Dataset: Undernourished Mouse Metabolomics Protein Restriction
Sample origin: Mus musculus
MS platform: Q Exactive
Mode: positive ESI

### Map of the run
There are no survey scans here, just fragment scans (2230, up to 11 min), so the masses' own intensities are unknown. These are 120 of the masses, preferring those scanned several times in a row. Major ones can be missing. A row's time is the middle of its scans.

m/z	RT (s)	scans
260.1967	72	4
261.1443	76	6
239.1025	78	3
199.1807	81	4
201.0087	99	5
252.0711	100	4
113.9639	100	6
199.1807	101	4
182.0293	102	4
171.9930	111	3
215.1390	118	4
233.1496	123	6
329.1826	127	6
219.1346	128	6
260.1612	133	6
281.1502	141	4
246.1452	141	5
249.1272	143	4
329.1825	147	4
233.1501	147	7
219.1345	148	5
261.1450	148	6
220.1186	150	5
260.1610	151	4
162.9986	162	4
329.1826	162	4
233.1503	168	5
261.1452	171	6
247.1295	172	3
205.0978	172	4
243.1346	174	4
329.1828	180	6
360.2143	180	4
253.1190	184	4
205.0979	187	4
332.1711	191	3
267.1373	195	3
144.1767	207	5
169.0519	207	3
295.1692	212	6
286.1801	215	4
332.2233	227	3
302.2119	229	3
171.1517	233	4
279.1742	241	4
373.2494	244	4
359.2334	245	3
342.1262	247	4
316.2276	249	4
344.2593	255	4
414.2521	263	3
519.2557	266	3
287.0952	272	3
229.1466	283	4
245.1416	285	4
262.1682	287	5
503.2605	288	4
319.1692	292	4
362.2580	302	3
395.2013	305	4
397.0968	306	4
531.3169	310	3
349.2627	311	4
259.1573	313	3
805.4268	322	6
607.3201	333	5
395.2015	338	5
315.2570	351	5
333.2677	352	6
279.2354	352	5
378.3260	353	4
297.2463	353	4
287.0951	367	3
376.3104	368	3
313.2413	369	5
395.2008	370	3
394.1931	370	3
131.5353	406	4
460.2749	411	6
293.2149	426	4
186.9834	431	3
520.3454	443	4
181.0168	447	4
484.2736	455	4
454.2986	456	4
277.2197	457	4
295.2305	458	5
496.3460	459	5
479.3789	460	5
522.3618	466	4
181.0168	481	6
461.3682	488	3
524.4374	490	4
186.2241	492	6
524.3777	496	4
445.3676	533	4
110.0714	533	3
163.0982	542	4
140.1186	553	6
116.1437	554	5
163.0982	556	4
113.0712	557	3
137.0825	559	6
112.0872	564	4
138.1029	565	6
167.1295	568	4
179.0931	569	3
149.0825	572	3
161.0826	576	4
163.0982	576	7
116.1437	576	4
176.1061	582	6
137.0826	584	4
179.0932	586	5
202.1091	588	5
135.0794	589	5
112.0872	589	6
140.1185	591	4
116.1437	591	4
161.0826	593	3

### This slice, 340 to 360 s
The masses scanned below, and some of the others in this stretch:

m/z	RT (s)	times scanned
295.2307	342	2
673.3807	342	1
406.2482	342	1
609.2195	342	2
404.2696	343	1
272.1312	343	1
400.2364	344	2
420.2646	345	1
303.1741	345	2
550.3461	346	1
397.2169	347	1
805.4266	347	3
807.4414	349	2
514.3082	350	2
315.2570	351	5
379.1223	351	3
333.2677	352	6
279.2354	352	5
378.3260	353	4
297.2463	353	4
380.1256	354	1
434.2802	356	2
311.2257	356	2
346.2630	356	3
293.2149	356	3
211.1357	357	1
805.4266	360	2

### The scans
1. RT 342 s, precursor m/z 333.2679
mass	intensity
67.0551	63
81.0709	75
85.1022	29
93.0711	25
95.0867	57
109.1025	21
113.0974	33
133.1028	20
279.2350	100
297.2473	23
Tentative composition C18H37O5+. Another ion of the same compound would help confirm this. Estimated probability 0.60.
Fragment ions:
133.1028 C10H13+
113.0974 C7H13O+
109.1025 C8H13+
95.0867 C7H11+
93.0711 C7H9+
85.1022 C6H13+
81.0709 C6H9+
67.0551 C5H7+

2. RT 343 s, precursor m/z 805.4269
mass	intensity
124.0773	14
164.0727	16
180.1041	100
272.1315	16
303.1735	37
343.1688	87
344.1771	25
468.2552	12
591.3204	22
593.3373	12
Low-mass fragments fit 124.0773 C7H10NO+.

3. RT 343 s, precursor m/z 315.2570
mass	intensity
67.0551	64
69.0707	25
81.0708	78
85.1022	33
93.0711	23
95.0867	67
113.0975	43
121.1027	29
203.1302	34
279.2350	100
Tentative composition C18H35O4+. Another ion of the same compound would help confirm this. Estimated probability 0.72.
Fragment ions:
121.1027 C9H13+
113.0975 C7H13O+
95.0867 C7H11+
93.0711 C7H9+
85.1022 C6H13+
81.0708 C6H9+
69.0707 C5H9+
67.0551 C5H7+

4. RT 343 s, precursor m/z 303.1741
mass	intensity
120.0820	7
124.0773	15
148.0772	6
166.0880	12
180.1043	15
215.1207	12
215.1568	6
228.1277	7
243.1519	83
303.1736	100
Tentative composition C17H23N2O3+. This scan alone may not settle the call. Some main peaks are unassigned, so the spectrum may be mixed.

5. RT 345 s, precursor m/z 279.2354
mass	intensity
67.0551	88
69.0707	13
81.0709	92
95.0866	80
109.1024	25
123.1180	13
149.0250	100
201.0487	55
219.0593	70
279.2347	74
Tentative composition C18H31O2+. This scan alone may not settle the call. Estimated probability 0.86.
Fragment ions:
279.2347 C18H31O2+ (precursor)
123.1180 C9H15+ loss of C9H16O2
109.1024 C8H13+ loss of C10H18O2
95.0866 C7H11+ loss of C11H20O2
81.0709 C6H9+ loss of C12H22O2
69.0707 C5H9+
67.0551 C5H7+

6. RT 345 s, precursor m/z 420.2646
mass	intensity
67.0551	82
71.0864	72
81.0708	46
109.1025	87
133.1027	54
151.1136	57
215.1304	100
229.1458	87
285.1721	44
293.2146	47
Tentative composition C20H38NO8+. This scan alone may not settle the call. Estimated probability 0.72.
Fragment ions:
133.1027 C10H13+
109.1025 C8H13+
81.0708 C6H9+
71.0864 C5H11+
67.0551 C5H7+

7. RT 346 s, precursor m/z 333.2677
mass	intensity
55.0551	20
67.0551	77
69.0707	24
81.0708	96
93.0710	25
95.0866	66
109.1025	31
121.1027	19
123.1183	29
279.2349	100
Tentative composition C18H37O5+. Another ion of the same compound would help confirm this. Estimated probability 0.51.
Fragment ions:
123.1183 C9H15+
121.1027 C9H13+
109.1025 C8H13+
95.0866 C7H11+
93.0710 C7H9+
81.0708 C6H9+
69.0707 C5H9+
67.0551 C5H7+
55.0551 C4H7+

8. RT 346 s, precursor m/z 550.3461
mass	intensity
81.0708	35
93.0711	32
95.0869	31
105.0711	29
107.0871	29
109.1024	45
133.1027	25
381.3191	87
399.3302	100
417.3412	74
Likely 5b-Cyprinol sulfate, CC(CCCC(CO)COS(=O)(=O)O)C1CCC2C3C(O)CC4CC(O)CCC4(C)C3CC(O)C12C or a close isomer (C27H48O8S, [M+NH4]+). Estimated probability 0.89. Likely class: Steroids and steroid derivatives.
Structure candidates for C27H48O8S [M+NH4]+, most likely first:
0.35 5b-Cyprinol sulfate, CC(CCCC(CO)COS(=O)(=O)O)C1CCC2C3C(O)CC4CC(O)CCC4(C)C3CC(O)C12C
0.08 CC(CCCC(C)(O)COS(=O)(=O)O)C1CCC2C3C(O)CC4CC(O)CCC4(C)C3CC(O)C12C
0.04 CC(COS(=O)(=O)O)C(O)CCC(C)C1CCC2C3C(O)CC4CC(O)CCC4(C)C3CC(O)C12C
0.53 none of these
Fragment ions:
417.3412 C24H49O3S+ loss of C3H3NO5
399.3302 C24H47O2S+ loss of C3H5NO6
381.3191 C24H45OS+ loss of C3H7NO7
133.1027 C10H13+
109.1024 C8H13+
107.0871 C8H11+
105.0711 C8H9+
95.0869 C7H11+
93.0711 C7H9+
81.0708 C6H9+

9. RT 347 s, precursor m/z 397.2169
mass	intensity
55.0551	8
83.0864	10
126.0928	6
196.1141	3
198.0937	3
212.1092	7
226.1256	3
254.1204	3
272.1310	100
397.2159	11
Ion formula C23H29N2O4+; adduct and structure open. Some main peaks are unassigned, so the spectrum may be mixed.

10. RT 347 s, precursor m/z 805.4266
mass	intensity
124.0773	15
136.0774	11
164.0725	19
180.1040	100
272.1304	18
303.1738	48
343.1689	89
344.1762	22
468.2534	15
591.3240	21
Low-mass fragments fit 124.0773 C7H10NO+.

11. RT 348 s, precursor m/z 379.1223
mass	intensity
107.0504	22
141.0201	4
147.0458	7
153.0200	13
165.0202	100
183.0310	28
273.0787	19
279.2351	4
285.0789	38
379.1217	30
Tentative composition C22H19O6+. This scan alone may not settle the call. Some main peaks are unassigned, so the spectrum may be mixed.

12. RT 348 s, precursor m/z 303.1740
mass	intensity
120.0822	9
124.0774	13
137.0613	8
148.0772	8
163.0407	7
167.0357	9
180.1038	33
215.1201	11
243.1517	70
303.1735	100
Tentatively CCC1=C(C)C(=O)NC1=Cc1[nH]c(C)c(CCC(=O)O)c1C or a related isomer (C17H22N2O3, [M+H]+). Estimated probability 0.51.
Structure candidates for C17H22N2O3 [M+H]+, most likely first:
0.29 CCC1=C(C)C(=O)NC1=Cc1[nH]c(C)c(CCC(=O)O)c1C
0.05 CCC1=C(CC)C(=Cc2[nH]cc(CCC(=O)O)c2C)NC1=O
0.04 CCC1=C(C)C(=O)NC1=Cc1cc(C)c(CCCC(=O)O)[nH]1
0.62 none of these
Fragment ions:
303.1735 C17H23N2O3+ (precursor)
243.1517 C15H19N2O+ loss of C2H4O2
215.1201 C13H15N2O+ loss of C4H8O2
163.0407 C9H7O3+ loss of C8H16N2
148.0772 C9H10NO+ loss of C8H13NO2
137.0613 C8H9O2+ loss of C9H14N2O
120.0822 C8H10N+ loss of C9H13NO3

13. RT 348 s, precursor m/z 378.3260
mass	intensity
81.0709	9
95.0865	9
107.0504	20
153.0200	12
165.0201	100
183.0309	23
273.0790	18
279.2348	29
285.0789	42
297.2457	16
Tentative composition C20H44NO5+. This scan alone may not settle the call.

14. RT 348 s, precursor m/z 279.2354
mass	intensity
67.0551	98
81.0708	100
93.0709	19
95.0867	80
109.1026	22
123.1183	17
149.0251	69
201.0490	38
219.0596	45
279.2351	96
Ion formula C18H31O2+; adduct and structure open. This scan alone may not settle the call. Estimated probability 0.90.
Fragment ions:
279.2351 C18H31O2+ (precursor)
123.1183 C9H15+ loss of C9H16O2
109.1026 C8H13+ loss of C10H18O2
95.0867 C7H11+ loss of C11H20O2
93.0709 C7H9+ loss of C11H22O2
81.0708 C6H9+ loss of C12H22O2
67.0551 C5H7+

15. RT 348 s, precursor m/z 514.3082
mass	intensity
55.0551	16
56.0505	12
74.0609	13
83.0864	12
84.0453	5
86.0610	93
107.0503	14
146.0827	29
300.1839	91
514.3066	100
Low-mass fragments fit 86.0610 C4H8NO+, 84.0453 C4H6NO+, 83.0864 C6H11+, 74.0609 C3H8NO+, 56.0505 C3H6N+, 55.0551 C4H7+.

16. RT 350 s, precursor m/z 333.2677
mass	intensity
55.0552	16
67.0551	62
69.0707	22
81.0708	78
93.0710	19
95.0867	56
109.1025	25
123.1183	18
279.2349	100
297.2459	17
Precursor loses 2 H2O to 297.2459, 3 H2O to 279.2349. Low-mass fragments fit 123.1183 C9H15+, 109.1025 C8H13+, 95.0867 C7H11+, 93.0710 C7H9+, 81.0708 C6H9+, 69.0707 C5H9+, 67.0551 C5H7+, 55.0552 C4H7+.

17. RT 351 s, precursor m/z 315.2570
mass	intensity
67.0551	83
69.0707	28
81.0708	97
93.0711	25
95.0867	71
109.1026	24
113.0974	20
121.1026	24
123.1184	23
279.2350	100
Tentative composition C18H35O4+. Another ion of the same compound would help confirm this. Estimated probability 0.76.
Fragment ions:
123.1184 C9H15+ loss of C9H20O4
121.1026 C9H13+
113.0974 C7H13O+
109.1026 C8H13+
95.0867 C7H11+
93.0711 C7H9+
81.0708 C6H9+
69.0707 C5H9+
67.0551 C5H7+

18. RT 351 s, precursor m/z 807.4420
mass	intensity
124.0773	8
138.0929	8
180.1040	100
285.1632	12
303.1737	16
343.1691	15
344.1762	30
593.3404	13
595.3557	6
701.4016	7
Low-mass fragments fit 138.0929 C8H12NO+, 124.0773 C7H10NO+.

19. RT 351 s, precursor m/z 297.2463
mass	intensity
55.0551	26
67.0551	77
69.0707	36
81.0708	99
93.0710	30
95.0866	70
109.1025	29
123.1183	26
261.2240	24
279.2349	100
Tentative composition C18H33O3+. This scan alone may not settle the call. Estimated probability 0.79.
Fragment ions:
261.2240 C18H29O+ loss of 2 H2O
123.1183 C9H15+ loss of C9H18O3
109.1025 C8H13+ loss of C10H20O3
95.0866 C7H11+
93.0710 C7H9+
81.0708 C6H9+
69.0707 C5H9+
67.0551 C5H7+
55.0551 C4H7+

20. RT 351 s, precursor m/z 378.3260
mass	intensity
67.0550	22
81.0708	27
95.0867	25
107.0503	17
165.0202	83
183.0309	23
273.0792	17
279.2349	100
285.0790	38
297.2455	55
Low-mass fragments fit 95.0867 C7H11+, 81.0708 C6H9+, 67.0550 C5H7+.

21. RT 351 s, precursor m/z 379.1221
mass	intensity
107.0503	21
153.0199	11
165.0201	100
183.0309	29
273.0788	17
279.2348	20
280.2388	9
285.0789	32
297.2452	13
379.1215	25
Tentative composition C22H19O6+. This scan alone may not settle the call. Some main peaks are unassigned, so the spectrum may be mixed.

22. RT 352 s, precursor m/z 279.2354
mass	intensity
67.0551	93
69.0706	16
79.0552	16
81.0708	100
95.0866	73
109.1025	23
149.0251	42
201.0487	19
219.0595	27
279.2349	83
Tentative composition C18H31O2+. This scan alone may not settle the call. Estimated probability 0.74.
Fragment ions:
279.2349 C18H31O2+ (precursor)
109.1025 C8H13+ loss of C10H18O2
95.0866 C7H11+ loss of C11H20O2
81.0708 C6H9+ loss of C12H22O2
79.0552 C6H7+
69.0706 C5H9+
67.0551 C5H7+

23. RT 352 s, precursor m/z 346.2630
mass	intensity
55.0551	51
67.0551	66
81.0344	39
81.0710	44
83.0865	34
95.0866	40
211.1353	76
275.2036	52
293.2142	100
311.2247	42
Ion C18H36NO5+, likely [M+NH4]+ of C18H32O5; structure open. This scan alone may not settle the call. Estimated probability 0.71.
Fragment ions:
311.2247 C18H31O4+ loss of H2O + NH3
293.2142 C18H29O3+ loss of 2 H2O + NH3
95.0866 C7H11+
83.0865 C6H11+
81.0710 C6H9+
81.0344 C5H5O+
67.0551 C5H7+
55.0551 C4H7+

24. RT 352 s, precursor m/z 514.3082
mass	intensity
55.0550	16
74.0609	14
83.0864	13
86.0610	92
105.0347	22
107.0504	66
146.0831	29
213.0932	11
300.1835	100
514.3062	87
Low-mass fragments fit 86.0610 C4H8NO+, 83.0864 C6H11+, 74.0609 C3H8NO+, 55.0550 C4H7+. Candidate ion formulas, none certain: C32H40N3O3+ 0.21.

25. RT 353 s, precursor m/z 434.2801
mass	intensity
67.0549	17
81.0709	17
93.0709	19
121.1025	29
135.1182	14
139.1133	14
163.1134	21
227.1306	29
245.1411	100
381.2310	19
Ion formula C21H40NO8+; adduct and structure open. Estimated probability 0.96. Likely class: Fatty Acyls.
Fragment ions:
381.2310 C21H33O6+ loss of 2 H2O + NH3
163.1134 C11H15O+
139.1133 C9H15O+
135.1182 C10H15+
121.1025 C9H13+
93.0709 C7H9+
81.0709 C6H9+
67.0549 C5H7+

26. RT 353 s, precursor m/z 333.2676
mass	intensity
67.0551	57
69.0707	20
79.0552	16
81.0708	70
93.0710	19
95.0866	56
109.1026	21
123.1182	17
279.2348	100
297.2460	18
Level 4: C21H35NO2+.
Fragment ions:
279.2348 C18H31O2+ loss of C3H4N
123.1182 C9H15+
109.1026 C8H13+
95.0866 C7H11+
93.0710 C7H9+
81.0708 C6H9+
79.0552 C6H7+
69.0707 C5H9+
67.0551 C5H7+

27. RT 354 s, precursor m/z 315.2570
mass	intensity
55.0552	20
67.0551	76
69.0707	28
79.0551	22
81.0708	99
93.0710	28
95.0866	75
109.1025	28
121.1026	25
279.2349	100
Tentative composition C18H35O4+. Another ion of the same compound would help confirm this. Estimated probability 0.85.
Fragment ions:
121.1026 C9H13+
109.1025 C8H13+
95.0866 C7H11+
93.0710 C7H9+
81.0708 C6H9+
79.0551 C6H7+
69.0707 C5H9+
67.0551 C5H7+
55.0552 C4H7+

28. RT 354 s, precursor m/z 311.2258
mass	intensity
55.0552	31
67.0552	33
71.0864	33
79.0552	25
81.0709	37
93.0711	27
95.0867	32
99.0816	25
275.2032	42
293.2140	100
Comes out with scan 23, and the two masses fit one molecule, C18H32O5, as [M+NH4]+ there and [M+H-H2O]+ here. So this ion is probably C18H31O4+.
Fragment ions:
293.2140 C18H29O3+ loss of H2O
275.2032 C18H27O2+ loss of 2 H2O
99.0816 C6H11O+
95.0867 C7H11+
93.0711 C7H9+
81.0709 C6H9+
79.0552 C6H7+
71.0864 C5H11+
67.0552 C5H7+
55.0552 C4H7+

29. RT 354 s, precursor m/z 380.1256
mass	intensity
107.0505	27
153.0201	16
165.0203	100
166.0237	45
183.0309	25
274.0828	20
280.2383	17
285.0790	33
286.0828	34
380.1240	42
Candidate ion formulas, none certain: C20H18N3O5+ 0.22.

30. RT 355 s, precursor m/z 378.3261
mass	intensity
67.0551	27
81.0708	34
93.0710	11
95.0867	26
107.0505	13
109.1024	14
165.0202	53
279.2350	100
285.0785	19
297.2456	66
Tentative composition C20H44NO5+. This scan alone may not settle the call. Estimated probability 0.67.
Fragment ions:
297.2456 C18H33O3+
109.1024 C8H13+
107.0505 C7H7O+
95.0867 C7H11+
93.0710 C7H9+
81.0708 C6H9+
67.0551 C5H7+

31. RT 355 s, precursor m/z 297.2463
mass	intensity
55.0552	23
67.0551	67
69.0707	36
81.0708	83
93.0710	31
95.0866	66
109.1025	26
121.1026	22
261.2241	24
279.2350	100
Ion formula C18H33O3+; adduct and structure open. This scan alone may not settle the call. Estimated probability 0.90.
Fragment ions:
121.1026 C9H13+ loss of C9H20O3
109.1025 C8H13+ loss of C10H20O3
95.0866 C7H11+
93.0710 C7H9+
81.0708 C6H9+
69.0707 C5H9+
67.0551 C5H7+
55.0552 C4H7+

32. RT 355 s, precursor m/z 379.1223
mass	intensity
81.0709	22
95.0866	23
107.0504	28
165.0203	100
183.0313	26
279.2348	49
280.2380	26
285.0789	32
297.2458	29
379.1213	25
Tentative composition C22H19O6+. This scan alone may not settle the call. Some main peaks are unassigned, so the spectrum may be mixed.

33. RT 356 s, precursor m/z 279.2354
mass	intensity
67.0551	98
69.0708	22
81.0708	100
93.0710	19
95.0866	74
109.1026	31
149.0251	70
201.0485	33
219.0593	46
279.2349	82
Tentative composition C18H31O2+. This scan alone may not settle the call. Estimated probability 0.88.
Fragment ions:
279.2349 C18H31O2+ (precursor)
109.1026 C8H13+ loss of C10H18O2
95.0866 C7H11+ loss of C11H20O2
93.0710 C7H9+ loss of C11H22O2
81.0708 C6H9+ loss of C12H22O2
69.0708 C5H9+
67.0551 C5H7+

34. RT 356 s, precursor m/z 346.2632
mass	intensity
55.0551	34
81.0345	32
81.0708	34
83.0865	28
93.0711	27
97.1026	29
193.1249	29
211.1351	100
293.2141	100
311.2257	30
Ion C18H36NO5+, likely [M+NH4]+ of C18H32O5; structure open. This scan alone may not settle the call. Estimated probability 0.89.
Fragment ions:
293.2141 C18H29O3+ loss of 2 H2O + NH3
97.1026 C7H13+
93.0711 C7H9+
83.0865 C6H11+
81.0708 C6H9+
81.0345 C5H5O+
55.0551 C4H7+

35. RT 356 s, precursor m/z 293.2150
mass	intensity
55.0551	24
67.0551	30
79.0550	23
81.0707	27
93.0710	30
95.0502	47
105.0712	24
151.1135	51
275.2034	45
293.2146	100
Appears at about the same time as scan 23, and together they fit one molecule, C18H32O5, as [M+NH4]+ there and [M+H-2H2O]+ here. Without that clue: Precursor loses H2O to 275.2034. Low-mass fragments fit 93.0710 C7H9+, 81.0707 C6H9+, 79.0550 C6H7+, 67.0551 C5H7+, 55.0551 C4H7+.

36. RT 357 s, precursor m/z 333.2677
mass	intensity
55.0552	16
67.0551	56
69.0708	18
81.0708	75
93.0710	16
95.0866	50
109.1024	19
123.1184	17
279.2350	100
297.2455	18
Tentative composition C18H37O5+. Another ion of the same compound would help confirm this. Estimated probability 0.68.
Fragment ions:
297.2455 C18H33O3+ loss of 2 H2O
123.1184 C9H15+
109.1024 C8H13+
95.0866 C7H11+
93.0710 C7H9+
81.0708 C6H9+
69.0708 C5H9+
67.0551 C5H7+
55.0552 C4H7+

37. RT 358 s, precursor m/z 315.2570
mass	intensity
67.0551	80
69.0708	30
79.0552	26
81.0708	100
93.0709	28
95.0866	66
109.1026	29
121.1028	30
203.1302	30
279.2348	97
Likely Dibutyl sebacate, CCCCOC(=O)CCCCCCCCC(=O)OCCCC (C18H34O4, [M+H]+). Estimated probability 0.76. Likely class: Fatty Acyls. This scan alone may not settle the call.
Structure candidates for C18H34O4 [M+H]+, most likely first:
0.76 Dibutyl sebacate, CCCCOC(=O)CCCCCCCCC(=O)OCCCC
0.24 none of these
Fragment ions:
279.2348 C18H31O2+ loss of 2 H2O
121.1028 C9H13+
109.1026 C8H13+
95.0866 C7H11+
93.0709 C7H9+
81.0708 C6H9+
79.0552 C6H7+
69.0708 C5H9+
67.0551 C5H7+

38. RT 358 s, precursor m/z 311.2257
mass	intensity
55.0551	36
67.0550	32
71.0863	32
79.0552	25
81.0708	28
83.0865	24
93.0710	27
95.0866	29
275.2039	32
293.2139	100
Appears at about the same time as scan 23, and the two masses fit one molecule, C18H32O5, as [M+NH4]+ there and [M+H-H2O]+ here. So this ion is probably C18H31O4+.
Fragment ions:
293.2139 C18H29O3+ loss of H2O
95.0866 C7H11+
93.0710 C7H9+
83.0865 C6H11+
81.0708 C6H9+
79.0552 C6H7+
71.0863 C5H11+
67.0550 C5H7+
55.0551 C4H7+

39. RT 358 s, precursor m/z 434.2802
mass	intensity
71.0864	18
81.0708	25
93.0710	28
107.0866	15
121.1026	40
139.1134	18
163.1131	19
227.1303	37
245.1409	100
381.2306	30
Tentative composition C21H40NO8+. This scan alone may not settle the call. Estimated probability 0.81.
Fragment ions:
381.2306 C21H33O6+ loss of 2 H2O + NH3
245.1409 C12H21O5+ loss of C9H19NO3
163.1131 C11H15O+
139.1134 C9H15O+
121.1026 C9H13+
107.0866 C8H11+
93.0710 C7H9+
81.0708 C6H9+
71.0864 C5H11+

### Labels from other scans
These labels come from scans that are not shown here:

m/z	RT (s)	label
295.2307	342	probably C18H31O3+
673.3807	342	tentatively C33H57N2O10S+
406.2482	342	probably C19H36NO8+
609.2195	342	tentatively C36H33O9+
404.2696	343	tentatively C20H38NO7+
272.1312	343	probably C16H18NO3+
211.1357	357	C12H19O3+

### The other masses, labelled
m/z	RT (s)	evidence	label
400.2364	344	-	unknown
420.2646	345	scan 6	tentatively C20H38NO8+
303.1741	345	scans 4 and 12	tentatively CCC1=C(C)C(=O)NC1=Cc1[nH]c(C)c(CCC(=O)O)c1C or an isomer, C17H22N2O3 [M+H]+
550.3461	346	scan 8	likely 5b-Cyprinol sulfate or an isomer, C27H48O8S [M+NH4]+
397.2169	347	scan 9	probably C23H29N2O4+ (the spectrum may be mixed)
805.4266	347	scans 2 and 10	unknown
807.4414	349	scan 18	unknown
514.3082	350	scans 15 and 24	unknown
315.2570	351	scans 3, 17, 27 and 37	likely Dibutyl sebacate, C18H34O4 [M+H]+, usually a lab contaminant
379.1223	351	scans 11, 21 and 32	tentatively C22H19O6+ (the spectrum may be mixed)
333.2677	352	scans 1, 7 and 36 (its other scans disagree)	tentatively C18H37O5+
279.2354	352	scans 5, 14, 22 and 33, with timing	probably [M+H-2H2O]+ of the molecule that gives 315.2570 (likely Dibutyl sebacate), usually a lab contaminant
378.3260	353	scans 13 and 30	tentatively C20H44NO5+
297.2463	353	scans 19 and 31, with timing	probably [M+H-H2O]+ of the molecule that gives 315.2570 (likely Dibutyl sebacate), usually a lab contaminant
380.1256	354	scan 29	unknown
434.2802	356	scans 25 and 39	C21H40NO8+
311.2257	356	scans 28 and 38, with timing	probably [M+H-H2O]+ of the molecule that gives 346.2630 (C18H32O5)
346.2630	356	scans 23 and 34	probably C18H32O5 [M+NH4]+
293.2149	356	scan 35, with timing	probably [M+H-2H2O]+ of the molecule that gives 346.2630 (C18H32O5)
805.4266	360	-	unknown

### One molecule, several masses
- At 351 s, 3 masses probably come from one molecule, likely Dibutyl sebacate (C18H34O4), usually a lab contaminant: 315.2570 [M+H]+, 297.2463 [M+H-H2O]+ and 279.2354 [M+H-2H2O]+.
- At 356 s, 3 masses probably come from one molecule, C18H32O5: 346.2630 [M+NH4]+, 311.2257 [M+H-H2O]+ and 293.2149 [M+H-2H2O]+.